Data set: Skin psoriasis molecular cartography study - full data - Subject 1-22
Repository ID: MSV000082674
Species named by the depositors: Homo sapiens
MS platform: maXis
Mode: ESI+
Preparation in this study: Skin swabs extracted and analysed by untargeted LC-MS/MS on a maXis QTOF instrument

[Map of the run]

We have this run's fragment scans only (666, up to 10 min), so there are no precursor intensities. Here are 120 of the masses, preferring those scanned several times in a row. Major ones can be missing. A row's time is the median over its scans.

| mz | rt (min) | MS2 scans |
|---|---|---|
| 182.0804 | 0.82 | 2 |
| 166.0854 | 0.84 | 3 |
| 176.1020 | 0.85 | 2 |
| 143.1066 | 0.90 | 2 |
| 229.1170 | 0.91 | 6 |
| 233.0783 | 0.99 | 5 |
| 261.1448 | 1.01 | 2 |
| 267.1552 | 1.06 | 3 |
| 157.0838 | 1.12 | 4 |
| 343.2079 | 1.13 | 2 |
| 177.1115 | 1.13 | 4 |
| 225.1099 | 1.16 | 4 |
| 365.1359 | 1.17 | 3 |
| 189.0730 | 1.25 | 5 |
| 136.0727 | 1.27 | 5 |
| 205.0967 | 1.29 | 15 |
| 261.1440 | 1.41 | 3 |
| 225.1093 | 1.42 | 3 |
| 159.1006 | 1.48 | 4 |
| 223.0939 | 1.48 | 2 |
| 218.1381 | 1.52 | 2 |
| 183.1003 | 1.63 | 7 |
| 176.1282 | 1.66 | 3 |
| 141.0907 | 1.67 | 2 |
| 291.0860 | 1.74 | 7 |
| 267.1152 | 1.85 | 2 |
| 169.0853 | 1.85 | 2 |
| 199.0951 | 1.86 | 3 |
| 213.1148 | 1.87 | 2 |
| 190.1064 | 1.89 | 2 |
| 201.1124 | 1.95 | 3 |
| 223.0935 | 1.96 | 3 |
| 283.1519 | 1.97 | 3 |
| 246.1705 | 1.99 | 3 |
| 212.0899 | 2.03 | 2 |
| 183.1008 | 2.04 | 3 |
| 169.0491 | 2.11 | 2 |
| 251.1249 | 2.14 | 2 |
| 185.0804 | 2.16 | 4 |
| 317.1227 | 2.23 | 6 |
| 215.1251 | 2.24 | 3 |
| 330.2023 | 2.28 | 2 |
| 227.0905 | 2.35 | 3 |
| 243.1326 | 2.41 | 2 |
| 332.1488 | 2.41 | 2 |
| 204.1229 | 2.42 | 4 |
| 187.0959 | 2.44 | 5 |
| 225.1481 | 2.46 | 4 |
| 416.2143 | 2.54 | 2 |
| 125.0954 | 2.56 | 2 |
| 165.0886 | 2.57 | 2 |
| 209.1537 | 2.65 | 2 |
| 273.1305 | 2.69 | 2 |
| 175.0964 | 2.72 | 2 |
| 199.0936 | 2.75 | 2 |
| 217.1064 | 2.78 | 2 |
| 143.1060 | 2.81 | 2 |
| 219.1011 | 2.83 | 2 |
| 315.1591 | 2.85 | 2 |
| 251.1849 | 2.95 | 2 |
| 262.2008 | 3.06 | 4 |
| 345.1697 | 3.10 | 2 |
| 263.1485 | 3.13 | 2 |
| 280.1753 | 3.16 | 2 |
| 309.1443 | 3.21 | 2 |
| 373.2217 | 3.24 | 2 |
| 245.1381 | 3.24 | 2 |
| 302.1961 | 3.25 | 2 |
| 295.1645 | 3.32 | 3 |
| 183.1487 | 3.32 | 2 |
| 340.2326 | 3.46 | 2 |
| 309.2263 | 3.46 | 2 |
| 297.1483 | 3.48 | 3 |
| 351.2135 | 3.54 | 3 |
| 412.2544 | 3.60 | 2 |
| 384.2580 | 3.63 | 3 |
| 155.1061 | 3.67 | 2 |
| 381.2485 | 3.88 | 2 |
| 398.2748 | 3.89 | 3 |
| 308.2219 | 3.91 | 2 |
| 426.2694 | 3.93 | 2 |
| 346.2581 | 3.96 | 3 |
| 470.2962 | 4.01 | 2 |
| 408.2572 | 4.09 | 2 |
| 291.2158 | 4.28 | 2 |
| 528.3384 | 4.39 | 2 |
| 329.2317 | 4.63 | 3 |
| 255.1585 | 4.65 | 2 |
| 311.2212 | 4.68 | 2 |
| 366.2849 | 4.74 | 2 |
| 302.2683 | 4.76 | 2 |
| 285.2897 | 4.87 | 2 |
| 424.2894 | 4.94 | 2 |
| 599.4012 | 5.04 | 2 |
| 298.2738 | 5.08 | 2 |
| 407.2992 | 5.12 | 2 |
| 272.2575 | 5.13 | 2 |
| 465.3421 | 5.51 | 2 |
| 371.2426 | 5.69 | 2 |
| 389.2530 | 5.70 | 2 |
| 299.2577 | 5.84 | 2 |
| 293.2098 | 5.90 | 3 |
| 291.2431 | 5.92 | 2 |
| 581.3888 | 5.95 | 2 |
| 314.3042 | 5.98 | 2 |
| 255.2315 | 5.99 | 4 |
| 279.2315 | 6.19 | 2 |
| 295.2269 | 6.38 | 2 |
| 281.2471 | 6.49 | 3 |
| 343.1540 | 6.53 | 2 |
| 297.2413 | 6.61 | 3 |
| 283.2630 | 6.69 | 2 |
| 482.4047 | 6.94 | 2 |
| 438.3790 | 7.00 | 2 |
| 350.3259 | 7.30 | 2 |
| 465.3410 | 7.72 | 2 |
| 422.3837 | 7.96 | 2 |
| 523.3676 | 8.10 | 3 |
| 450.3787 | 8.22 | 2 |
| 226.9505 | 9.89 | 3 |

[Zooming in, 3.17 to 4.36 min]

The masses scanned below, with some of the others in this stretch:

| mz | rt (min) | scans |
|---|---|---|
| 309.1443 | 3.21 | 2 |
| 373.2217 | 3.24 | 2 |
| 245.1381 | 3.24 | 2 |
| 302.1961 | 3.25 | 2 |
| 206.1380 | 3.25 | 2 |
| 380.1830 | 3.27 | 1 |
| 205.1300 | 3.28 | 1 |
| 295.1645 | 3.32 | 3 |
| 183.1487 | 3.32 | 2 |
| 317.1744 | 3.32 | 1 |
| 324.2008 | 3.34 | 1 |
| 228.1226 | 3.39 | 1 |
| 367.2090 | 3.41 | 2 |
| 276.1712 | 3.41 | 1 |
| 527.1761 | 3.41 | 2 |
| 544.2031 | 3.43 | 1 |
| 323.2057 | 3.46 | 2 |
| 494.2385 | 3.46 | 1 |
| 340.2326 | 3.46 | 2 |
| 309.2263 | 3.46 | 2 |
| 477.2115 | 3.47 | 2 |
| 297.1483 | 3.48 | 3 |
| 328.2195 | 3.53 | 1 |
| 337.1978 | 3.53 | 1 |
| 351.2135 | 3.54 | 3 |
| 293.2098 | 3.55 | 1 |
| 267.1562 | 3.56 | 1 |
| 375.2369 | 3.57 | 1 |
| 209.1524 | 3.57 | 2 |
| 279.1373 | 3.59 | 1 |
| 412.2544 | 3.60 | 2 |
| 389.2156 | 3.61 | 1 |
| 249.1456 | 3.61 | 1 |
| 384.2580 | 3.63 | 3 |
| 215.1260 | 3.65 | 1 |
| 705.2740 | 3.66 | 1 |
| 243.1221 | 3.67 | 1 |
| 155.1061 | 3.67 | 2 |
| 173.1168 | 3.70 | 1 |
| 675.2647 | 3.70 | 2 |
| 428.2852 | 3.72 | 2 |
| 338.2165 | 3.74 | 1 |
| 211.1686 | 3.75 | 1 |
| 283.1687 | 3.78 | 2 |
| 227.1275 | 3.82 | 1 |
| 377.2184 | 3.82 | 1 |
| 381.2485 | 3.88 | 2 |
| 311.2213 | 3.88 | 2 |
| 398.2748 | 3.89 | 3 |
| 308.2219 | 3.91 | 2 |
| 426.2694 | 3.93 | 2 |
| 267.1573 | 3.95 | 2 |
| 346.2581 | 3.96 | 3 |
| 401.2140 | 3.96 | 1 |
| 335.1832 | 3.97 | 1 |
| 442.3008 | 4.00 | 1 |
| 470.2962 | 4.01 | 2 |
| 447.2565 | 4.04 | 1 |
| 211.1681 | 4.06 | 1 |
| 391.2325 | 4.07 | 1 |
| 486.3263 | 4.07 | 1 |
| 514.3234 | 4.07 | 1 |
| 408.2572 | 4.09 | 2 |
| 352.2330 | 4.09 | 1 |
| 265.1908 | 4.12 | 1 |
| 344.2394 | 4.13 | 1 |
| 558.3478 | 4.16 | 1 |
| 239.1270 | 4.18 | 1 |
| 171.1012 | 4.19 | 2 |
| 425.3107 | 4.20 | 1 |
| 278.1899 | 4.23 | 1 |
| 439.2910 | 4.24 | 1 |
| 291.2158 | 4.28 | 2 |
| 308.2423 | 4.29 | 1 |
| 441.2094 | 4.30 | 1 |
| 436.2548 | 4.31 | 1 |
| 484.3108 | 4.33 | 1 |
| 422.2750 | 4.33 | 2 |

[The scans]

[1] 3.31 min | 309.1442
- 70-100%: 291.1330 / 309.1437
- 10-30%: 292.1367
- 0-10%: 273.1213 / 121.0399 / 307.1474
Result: Ion C15H21N2O5+, likely [M+H]+ of C15H20N2O5; structure open. Estimated probability 0.83.
Fragment ions: 121.0399 C6H5N2O+ | 273.1213 C15H17N2O3+ (2 H2O lost) | 291.1330 C15H19N2O4+ (H2O lost) | 309.1437 C15H21N2O5+ precursor

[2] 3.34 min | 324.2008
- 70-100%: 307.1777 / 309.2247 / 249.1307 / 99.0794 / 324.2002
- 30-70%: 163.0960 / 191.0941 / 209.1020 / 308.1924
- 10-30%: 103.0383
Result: Composition C14H30NO7+; not identified further. This scan alone may not settle the call.

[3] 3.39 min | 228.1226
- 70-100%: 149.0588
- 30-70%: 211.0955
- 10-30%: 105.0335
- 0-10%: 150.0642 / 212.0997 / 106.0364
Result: Composition C11H18NO4+; not identified further. Estimated probability 1.00. Class: Benzene and substituted derivatives.
Fragment ions: 105.0335 C7H5O+ | 149.0588 C9H9O2+ | 211.0955 C11H15O4+ (NH3 lost)

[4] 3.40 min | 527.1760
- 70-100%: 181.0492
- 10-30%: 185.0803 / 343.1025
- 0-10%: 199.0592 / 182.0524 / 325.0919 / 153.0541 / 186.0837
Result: Tentatively COc1cc(C(=O)OCC2OC(Oc3cc(OC)c(OC)c(OC)c3)C(O)C(O)C2O)cc(OC)c1O or a related isomer (C24H30O13, [M+H]+). Estimated probability 0.53. Class: Tannins.
Candidates for C24H30O13 [M+H]+, with the chance of each: COc1cc(C(=O)OCC2OC(Oc3cc(OC)c(OC)c(OC)c3)C(O)C(O)C2O)cc(OC)c1O (12%) | COc1cc(OC)c(OC2OC(COC(=O)c3cc(OC)c(O)c(OC)c3)C(O)C(O)C2O)c(OC)c1 (in silico) (4%) | other (84%)
Fragment ions: 181.0492 C9H9O4+ | 185.0803 C9H13O4+ | 199.0592 C9H11O5+ | 325.0919 C15H17O8+ | 343.1025 C15H19O9+

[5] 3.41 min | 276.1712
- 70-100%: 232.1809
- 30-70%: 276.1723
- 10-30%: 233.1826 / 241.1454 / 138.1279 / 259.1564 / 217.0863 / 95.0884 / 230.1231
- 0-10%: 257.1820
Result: Composition C15H22N3O2+; not identified further. This scan alone may not settle the call. Estimated probability 0.92.
Candidates for C15H21N3O2 [M+H]+, with the chance of each: CCCCCc1cccn1C(Cc1cnc[nH]1)C(=O)O (in silico) (10%) | other (90%)
Fragment ions: 138.1279 C9H16N+ | 232.1809 C14H22N3+ (CO2 lost) | 276.1723 C15H22N3O2+ precursor

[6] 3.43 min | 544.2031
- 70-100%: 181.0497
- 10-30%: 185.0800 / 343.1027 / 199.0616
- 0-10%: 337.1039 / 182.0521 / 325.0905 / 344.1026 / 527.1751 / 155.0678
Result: Appears at about the same time as scan 4, and the two masses fit one molecule, C24H30O13, as [M+H]+ there and [M+NH4]+ here. Tentatively COc1cc(C(=O)OCC2OC(Oc3cc(OC)c(OC)c(OC)c3)C(O)C(O)C2O)cc(OC)c1O or a related isomer (C24H30O13, [M+NH4]+). Estimated probability 0.53. Class: Tannins.
Candidates for C24H30O13 [M+NH4]+, with the chance of each: COc1cc(C(=O)OCC2OC(Oc3cc(OC)c(OC)c(OC)c3)C(O)C(O)C2O)cc(OC)c1O (38%) | other (62%)
Fragment ions: 181.0497 C9H9O4+ | 185.0800 C9H13O4+ | 199.0616 C12H9NO2+• | 325.0905 C15H17O8+ | 343.1027 C15H19O9+

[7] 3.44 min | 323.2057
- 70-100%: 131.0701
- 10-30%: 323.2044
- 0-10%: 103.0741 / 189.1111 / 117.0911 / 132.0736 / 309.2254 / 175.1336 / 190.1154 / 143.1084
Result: Ion C15H31O7+, likely [M+H]+ of C15H30O7; structure open. Estimated probability 0.94.
Candidates for C15H30O7 [M+H]+, with the chance of each: CC(O)COC(C)COC(C)COC(C)COC(C)C(=O)O (in silico) (15%) | CC(O)COC(C)COC(C)COC(C)COCCC(=O)O (3%) | other (82%)
Fragment ions: 103.0741 C5H11O2+ | 117.0911 C6H13O2+ | 131.0701 C6H11O3+ | 175.1336 C9H19O3+ | 189.1111 C9H17O4+ | 323.2044 C15H31O7+ precursor

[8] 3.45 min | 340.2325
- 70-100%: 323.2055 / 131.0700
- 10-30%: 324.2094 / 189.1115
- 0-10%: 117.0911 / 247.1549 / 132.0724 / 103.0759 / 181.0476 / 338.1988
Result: Appears at about the same time as scan 7, and the two masses fit one molecule, C15H30O7, as [M+H]+ there and [M+NH4]+ here. The ion is then C15H34NO7+.
Candidates for C15H30O7 [M+NH4]+, with the chance of each: CC(O)COC(C)COC(C)COC(C)COC(C)C(=O)O (in silico) (19%) | other (81%)
Fragment ions: 103.0759 C5H11O2+ | 117.0911 C6H13O2+ | 131.0700 C6H11O3+ | 247.1549 C12H23O5+ | 323.2055 C15H31O7+ (NH3 lost)

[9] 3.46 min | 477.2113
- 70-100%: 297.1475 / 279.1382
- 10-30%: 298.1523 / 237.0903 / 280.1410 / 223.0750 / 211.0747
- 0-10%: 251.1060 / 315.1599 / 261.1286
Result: Ion C25H33O9+, likely [M+H]+ of C25H32O9; structure open. Estimated probability 0.97.
Fragment ions: 211.0747 C14H11O2+ | 223.0750 C15H11O2+ | 237.0903 C16H13O2+ | 251.1060 C17H15O2+ | 261.1286 C19H17O+ | 279.1382 C19H19O2+ | 297.1475 C19H21O3+ | 315.1599 C19H23O4+

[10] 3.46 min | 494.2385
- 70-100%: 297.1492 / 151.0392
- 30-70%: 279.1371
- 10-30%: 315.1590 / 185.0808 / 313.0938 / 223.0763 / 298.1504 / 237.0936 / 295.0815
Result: Appears at about the same time as scan 9, and the two masses fit one molecule, C25H32O9, as [M+H]+ there and [M+NH4]+ here. The ion is then C25H36NO9+.
Fragment ions: 151.0392 C8H7O3+ | 185.0808 C9H13O4+ | 223.0763 C15H11O2+ | 295.0815 C14H15O7+ | 297.1492 C19H21O3+ | 313.0938 C14H17O8+ | 315.1590 C19H23O4+

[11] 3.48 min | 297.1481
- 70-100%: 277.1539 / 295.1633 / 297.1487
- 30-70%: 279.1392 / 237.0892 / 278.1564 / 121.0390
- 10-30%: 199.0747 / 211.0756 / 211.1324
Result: Composition C19H21O3+; not identified further. This scan alone may not settle the call. Some main peaks are unassigned, so the spectrum may be mixed.

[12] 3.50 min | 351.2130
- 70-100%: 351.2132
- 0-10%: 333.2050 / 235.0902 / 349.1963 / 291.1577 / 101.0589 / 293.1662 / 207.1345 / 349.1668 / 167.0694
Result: Best ion formula, uncertain: C18H32NaO5+. This spectrum alone may not be enough to confirm it.

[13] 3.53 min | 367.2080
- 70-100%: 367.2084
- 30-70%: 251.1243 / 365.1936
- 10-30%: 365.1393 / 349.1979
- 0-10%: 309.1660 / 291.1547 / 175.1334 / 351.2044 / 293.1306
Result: Best ion formula, uncertain: C18H32NaO6+. Estimated probability 0.58.
Fragment ions: 175.1334 C9H19O3+ | 251.1243 C12H20NaO4+ | 291.1547 C15H24NaO4+ (C3H8O2 lost) | 309.1660 C15H26NaO5+ (C3H6O lost) | 349.1979 C18H30NaO5+ (H2O lost) | 367.2084 C18H32NaO6+ precursor

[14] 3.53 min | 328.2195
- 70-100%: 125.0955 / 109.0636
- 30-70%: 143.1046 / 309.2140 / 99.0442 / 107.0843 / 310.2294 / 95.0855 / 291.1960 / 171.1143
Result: Best ion formula, uncertain: C18H31O5+. What was isolated is the M+1 isotope of that ion.

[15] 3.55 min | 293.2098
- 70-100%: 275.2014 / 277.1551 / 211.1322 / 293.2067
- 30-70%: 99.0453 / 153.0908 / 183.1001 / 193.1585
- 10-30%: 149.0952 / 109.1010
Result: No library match. No confident formula. By mass alone: 109.1010 C8H13+.

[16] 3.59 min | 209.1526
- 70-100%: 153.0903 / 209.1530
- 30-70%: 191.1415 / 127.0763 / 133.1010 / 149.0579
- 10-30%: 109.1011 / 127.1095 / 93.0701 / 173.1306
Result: Composition C13H21O2+; not identified further. Estimated probability 0.99.
Candidates for C13H20O2 [M+H]+, with the chance of each: CC(=O)C=CC12OC1(C)CCCC2(C)C (24%) | CC1CC=C2C(C)(C)CC(=O)CC2(C)O1 (4%) | other (72%)
Fragment ions: 93.0701 C7H9+ | 109.1011 C8H13+ | 127.0763 C7H11O2+ (C6H10 lost) | 133.1010 C10H13+ (C3H8O2 lost) | 153.0903 C9H13O2+ (C4H8 lost) | 191.1415 C13H19O+ (H2O lost) | 209.1530 C13H21O2+ precursor

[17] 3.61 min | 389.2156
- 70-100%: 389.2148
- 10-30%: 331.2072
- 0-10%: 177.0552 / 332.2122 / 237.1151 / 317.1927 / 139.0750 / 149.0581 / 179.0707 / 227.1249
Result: Ion C17H34NaO8+, likely [M+Na]+ of C17H34O8; structure open. This ion alone may not settle the call. Estimated probability 0.92.
Fragment ions: 139.0750 C8H11O2+ | 177.0552 C10H9O3+ | 179.0707 C10H11O3+ | 227.1249 C10H20NaO4+ | 317.1927 C14H30NaO6+ (C3H4O2 lost) | 331.2072 C15H32NaO6+ (C2H2O2 lost) | 389.2148 C17H34NaO8+ precursor

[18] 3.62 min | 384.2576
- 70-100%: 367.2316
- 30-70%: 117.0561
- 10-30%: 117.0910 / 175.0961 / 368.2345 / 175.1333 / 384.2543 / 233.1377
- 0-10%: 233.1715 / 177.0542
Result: Appears at about the same time as scan 17, and the two masses fit one molecule, C17H34O8, as [M+Na]+ there and [M+NH4]+ here. That would make the ion C17H38NO8+.
Fragment ions: 117.0910 C6H13O2+ | 175.0961 C8H15O4+ | 175.1333 C9H19O3+ | 177.0542 C10H9O3+ | 367.2316 C17H35O8+ (NH3 lost) | 384.2543 C17H38NO8+ precursor

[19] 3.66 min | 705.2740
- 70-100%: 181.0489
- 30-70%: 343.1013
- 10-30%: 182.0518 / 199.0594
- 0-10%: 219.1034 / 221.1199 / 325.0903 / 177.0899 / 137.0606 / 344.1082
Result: Composition C35H45O15+; not identified further. Estimated probability 1.00. Class: Lignan glycosides.
Fragment ions: 137.0606 C8H9O2+ | 177.0899 C11H13O2+ | 181.0489 C9H9O4+ | 199.0594 C9H11O5+ | 325.0903 C15H17O8+ | 343.1013 C15H19O9+

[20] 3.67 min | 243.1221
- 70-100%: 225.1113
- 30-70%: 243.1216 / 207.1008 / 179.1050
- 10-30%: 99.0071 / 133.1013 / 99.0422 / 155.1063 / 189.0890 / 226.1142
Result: Composition C12H19O5+; not identified further. Estimated probability 0.94.
Fragment ions: 99.0071 C4H3O3+ | 133.1013 C10H13+ | 155.1063 C9H15O2+ (C3H4O3 lost) | 207.1008 C12H15O3+ (2 H2O lost) | 225.1113 C12H17O4+ (H2O lost) | 243.1216 C12H19O5+ precursor

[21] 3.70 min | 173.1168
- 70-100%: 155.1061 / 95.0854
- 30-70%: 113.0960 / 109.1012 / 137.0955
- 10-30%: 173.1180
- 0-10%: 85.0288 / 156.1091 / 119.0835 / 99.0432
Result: Ion C9H17O3+, likely [M+H]+ of C9H16O3; structure open. Estimated probability 0.91.
Fragment ions: 85.0288 C4H5O2+ (C5H12O lost) | 95.0854 C7H11+ (C2H6O3 lost) | 99.0432 C5H7O2+ (C4H10O lost) | 109.1012 C8H13+ (CH2O2 + H2O lost) | 113.0960 C7H13O+ (C2H4O2 lost) | 137.0955 C9H13O+ (2 H2O lost) | 155.1061 C9H15O2+ (H2O lost) | 173.1180 C9H17O3+ precursor

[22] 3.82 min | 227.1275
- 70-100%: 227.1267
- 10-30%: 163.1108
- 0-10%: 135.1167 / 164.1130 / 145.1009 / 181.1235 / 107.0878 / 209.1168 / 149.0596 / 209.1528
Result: Ion C12H19O4+, likely [M+H]+ of C12H18O4; structure open. Estimated probability 0.91.
Fragment ions: 135.1167 C10H15+ (C2H4O4 lost) | 145.1009 C11H13+ | 149.0596 C9H9O2+ | 163.1108 C11H15O+ (CH2O2 + H2O lost) | 181.1235 C11H17O2+ (CH2O2 lost) | 209.1168 C12H17O3+ (H2O lost) | 227.1267 C12H19O4+ precursor

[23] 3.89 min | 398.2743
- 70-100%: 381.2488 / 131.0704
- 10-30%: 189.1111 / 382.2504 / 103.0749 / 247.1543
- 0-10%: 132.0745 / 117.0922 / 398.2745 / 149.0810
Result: Ion C18H40NO8+, likely [M+NH4]+ of C18H36O8; structure open. Estimated probability 0.96.
Candidates for C18H36O8 [M+NH4]+, with the chance of each: CC(O)COC(C)COC(C)COC(C)COC(C)COC(C)C(=O)O (in silico) (14%) | CC(O)COC(C)COC(C)COC(C)COC(C)COCCC(=O)O (7%) | CC(O)COC(C)COC(C)COC(C)C(=O)OC(C)COC(C)CO (7%) | other (72%)
Fragment ions: 103.0749 C5H11O2+ | 117.0922 C6H13O2+ | 131.0704 C6H11O3+ | 189.1111 C9H17O4+ | 381.2488 C18H37O8+ (NH3 lost) | 398.2745 C18H40NO8+ precursor

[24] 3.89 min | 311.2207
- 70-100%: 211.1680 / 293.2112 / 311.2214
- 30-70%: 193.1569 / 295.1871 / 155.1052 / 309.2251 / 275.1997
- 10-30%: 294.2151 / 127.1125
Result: Composition C18H31O4+; not identified further. Estimated probability 0.99.
Fragment ions: 127.1125 C8H15O+ | 211.1680 C13H23O2+ | 275.1997 C18H27O2+ (2 H2O lost) | 293.2112 C18H29O3+ (H2O lost) | 311.2214 C18H31O4+ precursor

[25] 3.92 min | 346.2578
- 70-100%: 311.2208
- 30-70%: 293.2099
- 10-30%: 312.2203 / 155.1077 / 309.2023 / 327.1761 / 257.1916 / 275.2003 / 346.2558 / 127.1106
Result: Ion C18H36NO5+, likely [M+NH4]+ of C18H32O5; structure open. Estimated probability 0.93.
Fragment ions: 127.1106 C8H15O+ | 155.1077 C9H15O2+ | 257.1916 C18H25O+ | 275.2003 C18H27O2+ | 293.2099 C18H29O3+ (2 H2O + NH3 lost) | 311.2208 C18H31O4+ (H2O + NH3 lost) | 346.2558 C18H36NO5+ precursor

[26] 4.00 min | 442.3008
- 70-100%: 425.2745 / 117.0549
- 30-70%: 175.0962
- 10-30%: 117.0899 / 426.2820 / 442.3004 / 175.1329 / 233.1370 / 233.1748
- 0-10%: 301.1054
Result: Ion C20H44NO9+, likely [M+NH4]+ of C20H40O9; structure open. Estimated probability 0.94.
Candidates for C20H40O9 [M+NH4]+, with the chance of each: CC(O)COC(C)COC(C)COC(C)COC(C)COC(C)COCC(=O)O (in silico) (15%) | CC(CO)OCC(C)OCC(C)OCC(C)OCC(C)OCC(C)OCC(=O)O (in silico) (5%) | other (80%)
Fragment ions: 117.0549 C5H9O3+ | 117.0899 C6H13O2+ | 175.0962 C8H15O4+ | 175.1329 C9H19O3+ | 233.1370 C11H21O5+ | 233.1748 C12H25O4+ | 425.2745 C20H41O9+ (NH3 lost) | 442.3004 C20H44NO9+ precursor

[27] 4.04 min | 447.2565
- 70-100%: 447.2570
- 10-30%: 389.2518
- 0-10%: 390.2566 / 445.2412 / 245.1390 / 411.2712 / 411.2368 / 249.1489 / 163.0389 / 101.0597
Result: Comes out with scan 26, and the two masses fit one molecule, C20H40O9, as [M+NH4]+ there and [M+Na]+ here. So this ion is probably C20H40NaO9+.
Fragment ions: 101.0597 C5H9O2+ | 163.0389 C9H7O3+ | 245.1390 C12H21O5+ | 447.2570 C20H40NaO9+ precursor

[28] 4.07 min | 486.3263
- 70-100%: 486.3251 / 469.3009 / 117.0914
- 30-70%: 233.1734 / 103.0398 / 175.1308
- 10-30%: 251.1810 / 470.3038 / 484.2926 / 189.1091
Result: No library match. No confident formula. Neutral losses: NH3 to 469.3009.

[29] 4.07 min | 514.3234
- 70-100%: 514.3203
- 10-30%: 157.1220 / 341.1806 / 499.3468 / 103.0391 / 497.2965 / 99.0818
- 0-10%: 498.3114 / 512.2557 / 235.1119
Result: Best ion formula, uncertain: C23H48NO11+. This scan alone may not settle the call.

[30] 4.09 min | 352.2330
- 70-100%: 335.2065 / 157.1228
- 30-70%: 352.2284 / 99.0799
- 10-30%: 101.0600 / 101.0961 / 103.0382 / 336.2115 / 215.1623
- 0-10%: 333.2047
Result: Ion C16H34NO7+, likely [M+NH4]+ of C16H30O7; structure open. Estimated probability 0.94.
Fragment ions: 99.0799 C6H11O+ | 101.0600 C5H9O2+ | 101.0961 C6H13O+ | 103.0382 C4H7O3+ | 157.1228 C9H17O2+ | 215.1623 C12H23O3+ | 335.2065 C16H31O7+ (NH3 lost)

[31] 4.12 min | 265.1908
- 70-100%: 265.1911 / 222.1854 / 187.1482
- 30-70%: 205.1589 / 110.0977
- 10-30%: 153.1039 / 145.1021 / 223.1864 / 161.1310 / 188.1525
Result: Composition C15H25N2O2+; not identified further. Estimated probability 0.99.
Fragment ions: 145.1021 C11H13+ | 187.1482 C14H19+ (CH6N2O2 lost) | 205.1589 C14H21O+ (CH4N2O lost) | 222.1854 C14H24NO+ (HNCO lost) | 265.1911 C15H25N2O2+ precursor

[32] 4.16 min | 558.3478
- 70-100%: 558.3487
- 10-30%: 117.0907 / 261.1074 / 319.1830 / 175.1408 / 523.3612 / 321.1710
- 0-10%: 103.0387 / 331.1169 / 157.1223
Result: Best ion formula, uncertain: C25H52NO12+. This scan alone may not settle the call.

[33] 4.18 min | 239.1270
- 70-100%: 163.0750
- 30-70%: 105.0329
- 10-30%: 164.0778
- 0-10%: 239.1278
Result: Ion C13H19O4+, likely [M+H]+ of C13H18O4; structure open. Estimated probability 1.00. Class: Benzene and substituted derivatives.
Fragment ions: 105.0329 C7H5O+ | 163.0750 C10H11O2+ (C3H8O2 lost) | 239.1278 C13H19O4+ precursor

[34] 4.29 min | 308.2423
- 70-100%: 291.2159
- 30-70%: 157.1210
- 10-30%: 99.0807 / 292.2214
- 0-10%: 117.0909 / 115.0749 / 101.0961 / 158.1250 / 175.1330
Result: Ion C15H34NO5+, likely [M+NH4]+ of C15H30O5; structure open. Estimated probability 0.92.
Candidates for C15H30O5 [M+NH4]+, with the chance of each: C=CCOCC(C)OCC(C)OCC(C)OCC(C)O (14%) | other (86%)
Fragment ions: 99.0807 C6H11O+ | 117.0909 C6H13O2+ | 157.1210 C9H17O2+ | 291.2159 C15H31O5+ (NH3 lost)

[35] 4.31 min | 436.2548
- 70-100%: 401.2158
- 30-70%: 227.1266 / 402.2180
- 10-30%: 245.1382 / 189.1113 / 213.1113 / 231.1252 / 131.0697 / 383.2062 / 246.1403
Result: Composition C20H38NO9+; not identified further. Estimated probability 0.99. Class: Glycerolipids.
Fragment ions: 131.0697 C6H11O3+ | 189.1113 C9H17O4+ | 213.1113 C11H17O4+ | 227.1266 C12H19O4+ | 231.1252 C14H17NO2+• | 245.1382 C12H21O5+ | 383.2062 C20H31O7+ (2 H2O + NH3 lost) | 401.2158 C20H33O8+ (H2O + NH3 lost)

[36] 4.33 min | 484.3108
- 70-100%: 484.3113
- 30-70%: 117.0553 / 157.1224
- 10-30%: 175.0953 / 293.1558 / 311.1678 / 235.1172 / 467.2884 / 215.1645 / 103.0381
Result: Best ion formula, uncertain: C22H46NO10+. Estimated probability 0.60.
Fragment ions: 103.0381 C4H7O3+ | 117.0553 C5H9O3+ | 157.1224 C9H17O2+ | 175.0953 C8H15O4+ | 215.1645 C12H23O3+ | 235.1172 C10H19O6+ | 311.1678 C13H27O8+ | 484.3113 C22H46NO10+ precursor

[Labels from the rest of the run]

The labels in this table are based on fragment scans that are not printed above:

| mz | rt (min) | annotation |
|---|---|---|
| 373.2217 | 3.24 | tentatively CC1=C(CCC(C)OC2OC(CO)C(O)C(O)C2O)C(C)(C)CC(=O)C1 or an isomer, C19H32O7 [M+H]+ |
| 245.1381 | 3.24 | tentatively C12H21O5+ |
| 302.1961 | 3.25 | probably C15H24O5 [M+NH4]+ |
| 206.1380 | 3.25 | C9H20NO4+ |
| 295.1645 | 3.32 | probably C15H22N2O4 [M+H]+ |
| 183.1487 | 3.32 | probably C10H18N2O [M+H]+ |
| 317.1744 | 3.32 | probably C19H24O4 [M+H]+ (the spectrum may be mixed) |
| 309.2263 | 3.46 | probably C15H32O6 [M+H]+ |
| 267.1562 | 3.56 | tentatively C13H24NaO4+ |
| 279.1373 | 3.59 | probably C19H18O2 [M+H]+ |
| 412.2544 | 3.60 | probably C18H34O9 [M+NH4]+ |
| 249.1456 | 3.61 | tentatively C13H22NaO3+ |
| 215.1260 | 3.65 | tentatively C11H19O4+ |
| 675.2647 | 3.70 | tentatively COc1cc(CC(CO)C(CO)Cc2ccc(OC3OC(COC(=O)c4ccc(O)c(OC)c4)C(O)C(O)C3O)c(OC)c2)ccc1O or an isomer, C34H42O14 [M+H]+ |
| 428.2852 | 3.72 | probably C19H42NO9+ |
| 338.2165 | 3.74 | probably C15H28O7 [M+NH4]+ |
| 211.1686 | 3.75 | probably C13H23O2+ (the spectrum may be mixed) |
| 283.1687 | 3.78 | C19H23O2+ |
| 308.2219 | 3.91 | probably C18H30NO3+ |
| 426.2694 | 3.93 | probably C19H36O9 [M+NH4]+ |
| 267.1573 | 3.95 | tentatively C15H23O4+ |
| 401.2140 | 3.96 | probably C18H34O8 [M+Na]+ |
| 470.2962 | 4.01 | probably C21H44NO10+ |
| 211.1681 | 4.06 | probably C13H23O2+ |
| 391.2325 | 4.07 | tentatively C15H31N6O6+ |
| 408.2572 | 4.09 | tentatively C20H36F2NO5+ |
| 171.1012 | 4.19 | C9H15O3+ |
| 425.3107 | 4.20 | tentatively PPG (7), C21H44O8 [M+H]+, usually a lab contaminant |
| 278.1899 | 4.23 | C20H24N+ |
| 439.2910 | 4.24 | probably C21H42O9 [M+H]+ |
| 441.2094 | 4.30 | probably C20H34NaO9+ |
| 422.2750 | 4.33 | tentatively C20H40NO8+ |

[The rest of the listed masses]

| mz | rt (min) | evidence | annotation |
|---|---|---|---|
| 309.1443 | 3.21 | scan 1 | probably C15H20N2O5 [M+H]+ |
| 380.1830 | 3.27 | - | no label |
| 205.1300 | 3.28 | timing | probably [M+Na]+ of the molecule that gives 183.1487 (C10H18N2O) |
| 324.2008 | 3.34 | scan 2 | probably C14H30NO7+ |
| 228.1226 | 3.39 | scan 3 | C11H18NO4+ |
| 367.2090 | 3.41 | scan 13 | tentatively C18H32NaO6+ |
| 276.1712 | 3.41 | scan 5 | probably C15H22N3O2+ |
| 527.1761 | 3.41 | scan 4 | tentatively COc1cc(C(=O)OCC2OC(Oc3cc(OC)c(OC)c(OC)c3)C(O)C(O)C2O)cc(OC)c1O or an isomer, C24H30O13 [M+H]+ |
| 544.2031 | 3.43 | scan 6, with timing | probably [M+NH4]+ of the molecule that gives 527.1761 (C24H30O13) |
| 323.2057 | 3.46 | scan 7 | probably C15H30O7 [M+H]+ |
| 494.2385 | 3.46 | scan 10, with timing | probably [M+NH4]+ of the molecule that gives 477.2115 (C25H32O9) |
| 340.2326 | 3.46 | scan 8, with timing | probably [M+NH4]+ of the molecule that gives 323.2057 (C15H30O7) |
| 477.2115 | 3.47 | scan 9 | probably C25H32O9 [M+H]+ |
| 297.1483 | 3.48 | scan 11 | probably C19H21O3+ (the spectrum may be mixed) |
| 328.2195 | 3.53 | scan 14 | perhaps an isotope peak of C18H31O5+ |
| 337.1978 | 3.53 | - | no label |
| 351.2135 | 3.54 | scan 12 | tentatively C18H32NaO5+ |
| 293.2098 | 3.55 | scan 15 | no label |
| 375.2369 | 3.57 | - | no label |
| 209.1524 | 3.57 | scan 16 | C13H21O2+ |
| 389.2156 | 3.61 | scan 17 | probably C17H34O8 [M+Na]+ |
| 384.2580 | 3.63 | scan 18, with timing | probably [M+NH4]+ of the molecule that gives 389.2156 (C17H34O8) |
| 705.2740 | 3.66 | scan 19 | C35H45O15+ |
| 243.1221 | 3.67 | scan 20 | C12H19O5+ |
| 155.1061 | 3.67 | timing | probably [M+H-H2O]+ of the molecule that gives 173.1168 (C9H16O3) |
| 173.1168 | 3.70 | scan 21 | probably C9H16O3 [M+H]+ |
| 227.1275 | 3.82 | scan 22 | probably C12H18O4 [M+H]+ |
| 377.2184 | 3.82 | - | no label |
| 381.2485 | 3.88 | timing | probably [M+H]+ of the molecule that gives 398.2748 (C18H36O8) |
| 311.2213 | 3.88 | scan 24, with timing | probably [M+H-H2O]+ of the molecule that gives 346.2581 (C18H32O5) |
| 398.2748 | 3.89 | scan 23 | probably C18H36O8 [M+NH4]+ |
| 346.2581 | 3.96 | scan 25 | probably C18H32O5 [M+NH4]+ |
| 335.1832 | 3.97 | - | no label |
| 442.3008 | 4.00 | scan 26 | probably C20H40O9 [M+NH4]+ |
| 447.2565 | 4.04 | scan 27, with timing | probably [M+Na]+ of the molecule that gives 442.3008 (C20H40O9) |
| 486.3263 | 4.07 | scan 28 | no label |
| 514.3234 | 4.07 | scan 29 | tentatively C23H48NO11+ |
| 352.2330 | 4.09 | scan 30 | probably C16H30O7 [M+NH4]+ |
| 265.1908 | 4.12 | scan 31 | C15H25N2O2+ |
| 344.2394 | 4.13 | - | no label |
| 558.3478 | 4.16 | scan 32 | tentatively C25H52NO12+ |
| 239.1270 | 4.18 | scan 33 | probably C13H18O4 [M+H]+ |
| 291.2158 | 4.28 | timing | probably [M+H]+ of the molecule that gives 308.2423 (C15H30O5) |
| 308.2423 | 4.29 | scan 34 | probably C15H30O5 [M+NH4]+ |
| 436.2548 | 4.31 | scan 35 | C20H38NO9+ |
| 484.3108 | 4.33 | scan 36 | tentatively C22H46NO10+ |

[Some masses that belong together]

- At 3.32 min, 2 masses probably come from one molecule, C10H18N2O: 183.1487 [M+H]+ and 205.1300 [M+Na]+.
- At 3.41 min, 2 masses probably come from one molecule, tentatively COc1cc(C(=O)OCC2OC(Oc3cc(OC)c(OC)c(OC)c3)C(O)C(O)C2O)cc(OC)c1O or an isomer (C24H30O13): 527.1761 [M+H]+ and 544.2031 [M+NH4]+.
- At 3.46 min, 2 masses probably come from one molecule, C15H30O7: 323.2057 [M+H]+ and 340.2326 [M+NH4]+.
- At 3.47 min, 2 masses probably come from one molecule, C25H32O9: 477.2115 [M+H]+ and 494.2385 [M+NH4]+.
- At 3.61 min, 2 masses probably come from one molecule, C17H34O8: 389.2156 [M+Na]+ and 384.2580 [M+NH4]+.
- At 3.70 min, 2 masses probably come from one molecule, C9H16O3: 173.1168 [M+H]+ and 155.1061 [M+H-H2O]+.
- At 3.89 min, 2 masses probably come from one molecule, C18H36O8: 398.2748 [M+NH4]+ and 381.2485 [M+H]+.
- At 3.96 min, 2 masses probably come from one molecule, C18H32O5: 346.2581 [M+NH4]+ and 311.2213 [M+H-H2O]+.
- At 4.00 min, 2 masses probably come from one molecule, C20H40O9: 442.3008 [M+NH4]+ and 447.2565 [M+Na]+.
- At 4.29 min, 2 masses probably come from one molecule, C15H30O5: 308.2423 [M+NH4]+ and 291.2158 [M+H]+.